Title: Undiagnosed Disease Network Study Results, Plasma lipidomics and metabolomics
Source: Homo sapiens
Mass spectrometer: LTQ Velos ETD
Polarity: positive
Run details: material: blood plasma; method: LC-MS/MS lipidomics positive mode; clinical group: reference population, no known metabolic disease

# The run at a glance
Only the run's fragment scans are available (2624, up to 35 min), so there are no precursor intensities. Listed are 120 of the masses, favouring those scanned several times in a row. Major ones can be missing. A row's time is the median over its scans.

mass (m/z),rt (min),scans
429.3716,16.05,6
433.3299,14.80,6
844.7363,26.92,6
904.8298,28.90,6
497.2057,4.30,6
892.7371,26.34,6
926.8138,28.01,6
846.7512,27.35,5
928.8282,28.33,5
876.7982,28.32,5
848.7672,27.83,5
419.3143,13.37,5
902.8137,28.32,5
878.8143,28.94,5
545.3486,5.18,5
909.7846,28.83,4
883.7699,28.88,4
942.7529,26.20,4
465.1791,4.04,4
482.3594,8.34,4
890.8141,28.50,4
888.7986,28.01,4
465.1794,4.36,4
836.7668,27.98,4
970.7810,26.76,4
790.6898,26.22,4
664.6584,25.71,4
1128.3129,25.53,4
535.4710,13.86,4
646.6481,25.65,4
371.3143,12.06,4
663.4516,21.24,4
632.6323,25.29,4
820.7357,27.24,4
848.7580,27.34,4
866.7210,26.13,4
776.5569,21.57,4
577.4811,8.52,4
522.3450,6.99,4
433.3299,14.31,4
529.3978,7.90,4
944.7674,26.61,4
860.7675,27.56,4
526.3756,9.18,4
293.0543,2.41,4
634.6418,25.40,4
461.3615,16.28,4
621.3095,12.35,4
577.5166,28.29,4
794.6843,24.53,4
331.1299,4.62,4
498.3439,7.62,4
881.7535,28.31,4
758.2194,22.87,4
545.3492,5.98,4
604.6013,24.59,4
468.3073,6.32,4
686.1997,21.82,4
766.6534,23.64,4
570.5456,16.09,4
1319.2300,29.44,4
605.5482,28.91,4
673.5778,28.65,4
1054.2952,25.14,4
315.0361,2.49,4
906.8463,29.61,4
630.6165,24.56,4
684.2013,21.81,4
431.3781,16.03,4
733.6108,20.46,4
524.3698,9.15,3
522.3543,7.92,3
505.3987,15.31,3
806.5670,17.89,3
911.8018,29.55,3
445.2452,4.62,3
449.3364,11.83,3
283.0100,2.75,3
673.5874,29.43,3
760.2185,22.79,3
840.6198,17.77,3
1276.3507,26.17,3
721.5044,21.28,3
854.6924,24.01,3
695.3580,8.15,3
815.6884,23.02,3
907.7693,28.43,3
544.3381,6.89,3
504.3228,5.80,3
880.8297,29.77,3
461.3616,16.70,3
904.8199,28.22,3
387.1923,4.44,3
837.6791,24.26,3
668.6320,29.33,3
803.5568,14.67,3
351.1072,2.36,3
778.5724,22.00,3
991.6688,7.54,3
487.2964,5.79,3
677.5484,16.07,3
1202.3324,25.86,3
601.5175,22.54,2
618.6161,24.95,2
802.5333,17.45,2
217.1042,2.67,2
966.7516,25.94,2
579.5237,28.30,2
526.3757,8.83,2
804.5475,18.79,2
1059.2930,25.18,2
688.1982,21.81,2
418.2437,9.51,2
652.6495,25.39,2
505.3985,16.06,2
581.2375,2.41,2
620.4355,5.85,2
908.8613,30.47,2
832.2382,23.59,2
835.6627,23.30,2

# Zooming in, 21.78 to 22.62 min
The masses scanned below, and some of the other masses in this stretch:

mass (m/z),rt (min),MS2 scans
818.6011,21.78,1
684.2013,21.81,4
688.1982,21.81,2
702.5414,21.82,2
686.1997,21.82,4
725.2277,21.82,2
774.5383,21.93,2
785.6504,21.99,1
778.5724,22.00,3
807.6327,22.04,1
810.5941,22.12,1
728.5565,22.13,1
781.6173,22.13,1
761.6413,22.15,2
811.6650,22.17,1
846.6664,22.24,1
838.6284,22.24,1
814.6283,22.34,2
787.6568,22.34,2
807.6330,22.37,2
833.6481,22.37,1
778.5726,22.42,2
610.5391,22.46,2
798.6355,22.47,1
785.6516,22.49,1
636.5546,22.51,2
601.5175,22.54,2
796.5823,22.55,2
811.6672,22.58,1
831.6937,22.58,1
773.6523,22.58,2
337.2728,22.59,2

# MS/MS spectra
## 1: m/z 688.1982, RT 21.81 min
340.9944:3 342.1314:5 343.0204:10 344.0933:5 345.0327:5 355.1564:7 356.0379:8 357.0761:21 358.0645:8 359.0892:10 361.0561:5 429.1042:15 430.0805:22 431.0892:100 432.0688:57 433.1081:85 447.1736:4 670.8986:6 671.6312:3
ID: Formula candidates: C34H35NNaO13+, score 0.11. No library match.

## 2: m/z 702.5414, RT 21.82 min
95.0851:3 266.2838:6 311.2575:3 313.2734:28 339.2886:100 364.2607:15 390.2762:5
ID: Composition C39H77NO7P+; not identified further. (p = 0.99).
Fragment ions: 390.2762 = C20H41NO4P+; 339.2886 = C21H39O3+; 313.2734 = C19H37O3+; 266.2838 = C18H36N+

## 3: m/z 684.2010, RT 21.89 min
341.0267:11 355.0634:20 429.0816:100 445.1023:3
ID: Likely siloxane background ion. A better scan would help confirm this. (p = 0.93)

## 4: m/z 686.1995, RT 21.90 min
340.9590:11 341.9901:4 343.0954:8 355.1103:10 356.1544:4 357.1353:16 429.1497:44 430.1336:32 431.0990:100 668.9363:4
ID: Likely siloxane background ion. A better scan would help confirm this. (p = 0.93)

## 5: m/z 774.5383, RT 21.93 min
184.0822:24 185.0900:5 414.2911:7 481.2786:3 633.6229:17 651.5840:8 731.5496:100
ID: Tentative composition C43H78NNaO7P+. A better scan would help confirm this. Much of the strong signal is not assigned to this ion.

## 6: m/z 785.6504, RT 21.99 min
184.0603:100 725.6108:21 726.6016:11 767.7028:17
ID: Tentative composition C45H90N2O6P+.

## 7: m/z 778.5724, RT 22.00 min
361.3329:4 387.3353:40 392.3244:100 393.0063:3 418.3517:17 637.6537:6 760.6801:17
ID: Tentative composition C45H81NO7P+. A better scan would help confirm this. Much of the strong signal is not assigned to this ion.

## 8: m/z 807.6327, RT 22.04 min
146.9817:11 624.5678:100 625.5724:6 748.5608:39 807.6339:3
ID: A weak lead: SM 40:2;O2, C45H89N2O6P, [M+Na]+. (p = 0.51).
Fragment ions: 807.6339 = C45H89N2NaO6P+ precursor; 748.5608 = C42H80NNaO6P+ loss of C3H9N; 146.9817 = C2H5NaO4P+

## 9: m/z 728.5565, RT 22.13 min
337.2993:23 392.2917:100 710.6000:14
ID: Likely the lipid PE 36:1 (C41H80NO8P, [M+H-H2O]+). (p = 0.81).
Fragment ions: 392.2917 = C20H43NO4P+

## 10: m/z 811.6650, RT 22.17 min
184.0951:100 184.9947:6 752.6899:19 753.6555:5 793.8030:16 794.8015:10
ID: Composition C47H92N2O6P+; not identified further. A better scan would help confirm this.

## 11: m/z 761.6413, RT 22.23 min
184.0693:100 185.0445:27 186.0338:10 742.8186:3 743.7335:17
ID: Tentative composition C43H88N2O6P+. The selected precursor is its M+2 isotope peak.

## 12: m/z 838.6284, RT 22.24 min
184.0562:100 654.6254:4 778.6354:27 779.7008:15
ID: Tentative composition C48H89NO8P+. A better scan would help confirm this.

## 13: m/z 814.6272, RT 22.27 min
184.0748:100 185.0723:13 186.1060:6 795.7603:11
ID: Lipid PC 38:2 (C46H88NO8P, [M+H]+); chains and positions are not fixed. (p = 0.94).
Fragment ions: 184.0748 = C12H10NO+

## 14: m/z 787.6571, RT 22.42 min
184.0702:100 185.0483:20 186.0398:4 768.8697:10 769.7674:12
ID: Tentative composition C45H90N2O6P+. The selected precursor is its M+2 isotope peak.

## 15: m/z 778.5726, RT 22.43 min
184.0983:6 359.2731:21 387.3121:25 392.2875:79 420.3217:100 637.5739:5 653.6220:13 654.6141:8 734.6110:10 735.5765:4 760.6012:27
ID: Tentative composition C45H81NO7P+. (p = 0.79).
Fragment ions: 654.6141 = C44H80NO2+; 420.3217 = C22H47NO4P+; 387.3121 = C25H41NO2+•; 359.2731 = C27H35+

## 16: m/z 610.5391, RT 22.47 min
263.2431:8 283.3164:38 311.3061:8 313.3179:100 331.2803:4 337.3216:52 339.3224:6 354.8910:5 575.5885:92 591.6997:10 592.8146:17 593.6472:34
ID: Composition C37H72NO5+; not identified further. A better scan would help confirm this. Much of the strong signal is not assigned to this ion.

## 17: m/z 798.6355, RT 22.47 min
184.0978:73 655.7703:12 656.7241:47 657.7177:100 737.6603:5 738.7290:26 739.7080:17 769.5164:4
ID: Tentative composition C46H89NO7P+. A better scan would help confirm this. Much of the strong signal is not assigned to this ion.

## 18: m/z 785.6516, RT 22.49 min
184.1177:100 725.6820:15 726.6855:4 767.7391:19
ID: Tentative composition C45H90N2O6P+. Much of the strong signal is not assigned to this ion.

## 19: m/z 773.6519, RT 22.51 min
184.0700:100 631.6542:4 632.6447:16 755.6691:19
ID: Composition C44H90N2O6P+; not identified further.

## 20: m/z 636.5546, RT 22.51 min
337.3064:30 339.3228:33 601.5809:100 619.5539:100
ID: Likely inorganic or metal-containing ion. (p = 0.80)

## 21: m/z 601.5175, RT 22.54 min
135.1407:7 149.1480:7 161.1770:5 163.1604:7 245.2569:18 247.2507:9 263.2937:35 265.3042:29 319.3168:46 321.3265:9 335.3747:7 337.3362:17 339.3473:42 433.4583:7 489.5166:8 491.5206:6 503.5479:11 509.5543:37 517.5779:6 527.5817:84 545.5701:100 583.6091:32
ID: Tentative composition C39H69O4+. A better scan would help confirm this. Much of the strong signal is not assigned to this ion.

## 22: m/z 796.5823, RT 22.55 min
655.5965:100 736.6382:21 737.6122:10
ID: Tentative composition C45H83NO8P+. (p = 0.70)

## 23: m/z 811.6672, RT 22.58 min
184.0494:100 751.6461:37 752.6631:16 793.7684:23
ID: C47H92N2O6P+; most likely C47H91N2O6P as [M+H]+. No structure assigned. A better scan would help confirm this. (p = 0.75).
Fragment ions: 751.6461 = C45H88N2O4P+ loss of C2H4O2

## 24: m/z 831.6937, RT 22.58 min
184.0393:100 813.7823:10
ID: Tentative composition C47H96N2O7P+. This ion alone may not settle the call. (p = 0.83).
Fragment ions: 184.0393 = C11H6NO2+

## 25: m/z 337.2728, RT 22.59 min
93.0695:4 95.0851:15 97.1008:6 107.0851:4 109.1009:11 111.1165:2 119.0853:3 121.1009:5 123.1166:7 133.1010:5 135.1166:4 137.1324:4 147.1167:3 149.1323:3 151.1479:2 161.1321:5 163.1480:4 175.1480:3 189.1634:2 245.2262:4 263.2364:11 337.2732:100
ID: A weak lead: MG 18:2, C21H38O4, [M+H-H2O]+. (p = 0.65).
Fragment ions: 337.2732 = C21H37O3+ precursor; 263.2364 = C18H31O+ loss of C3H6O2; 245.2262 = C18H29+ loss of C3H8O3; 189.1634 = C14H21+; 175.1480 = C13H19+; 163.1480 = C12H19+; 161.1321 = C12H17+; 151.1479 = C11H19+; 149.1323 = C11H17+; 147.1167 = C11H15+; 137.1324 = C10H17+; 135.1166 = C10H15+; 133.1010 = C10H13+; 123.1166 = C9H15+; 121.1009 = C9H13+; 119.0853 = C9H11+; 111.1165 = C8H15+; 109.1009 = C8H13+; 107.0851 = C8H11+; 97.1008 = C7H13+; 95.0851 = C7H11+; 93.0695 = C7H9+

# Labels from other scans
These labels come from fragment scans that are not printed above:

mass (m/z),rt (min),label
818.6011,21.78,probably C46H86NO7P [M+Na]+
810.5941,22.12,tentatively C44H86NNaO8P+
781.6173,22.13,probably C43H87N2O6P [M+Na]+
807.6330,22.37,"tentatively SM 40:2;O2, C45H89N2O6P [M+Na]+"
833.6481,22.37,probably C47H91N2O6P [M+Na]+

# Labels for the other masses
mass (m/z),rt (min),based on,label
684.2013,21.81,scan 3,probably a siloxane background ion
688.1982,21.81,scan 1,unknown
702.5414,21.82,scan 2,C39H77NO7P+
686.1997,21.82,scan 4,probably a siloxane background ion
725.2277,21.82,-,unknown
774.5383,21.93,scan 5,tentatively C43H78NNaO7P+ (the spectrum may be mixed)
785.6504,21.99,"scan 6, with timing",probably [M+H]+ of the molecule that gives 807.6327 (tentatively SM 40:2;O2)
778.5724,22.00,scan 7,tentatively C45H81NO7P+ (the spectrum may be mixed)
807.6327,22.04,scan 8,"tentatively SM 40:2;O2, C45H89N2O6P [M+Na]+"
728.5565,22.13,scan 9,"likely PE 36:1, C41H80NO8P [M+H-H2O]+"
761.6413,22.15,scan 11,perhaps an isotope peak of C43H88N2O6P+
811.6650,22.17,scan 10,probably C47H92N2O6P+
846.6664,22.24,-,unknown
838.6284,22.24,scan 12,tentatively C48H89NO8P+
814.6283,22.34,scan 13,"PC 38:2, C46H88NO8P [M+H]+"
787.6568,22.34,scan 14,perhaps an isotope peak of C45H90N2O6P+
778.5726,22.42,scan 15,tentatively C45H81NO7P+
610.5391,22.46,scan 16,probably C37H72NO5+ (the spectrum may be mixed)
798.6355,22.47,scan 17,tentatively C46H89NO7P+ (the spectrum may be mixed)
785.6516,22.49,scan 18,tentatively C45H90N2O6P+ (the spectrum may be mixed)
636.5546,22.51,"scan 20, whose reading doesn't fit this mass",unknown
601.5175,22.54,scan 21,tentatively C39H69O4+ (the spectrum may be mixed)
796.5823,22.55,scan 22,tentatively C45H83NO8P+
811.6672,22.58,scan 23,probably C47H91N2O6P [M+H]+
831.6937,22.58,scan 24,tentatively C47H96N2O7P+
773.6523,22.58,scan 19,probably C44H90N2O6P+
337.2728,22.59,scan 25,"tentatively MG 18:2, C21H38O4 [M+H-H2O]+"

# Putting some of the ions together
- At 22.04 min, 2 masses probably come from one molecule, tentatively SM 40:2;O2 (C45H89N2O6P): 807.6327 [M+Na]+ and 785.6504 [M+H]+.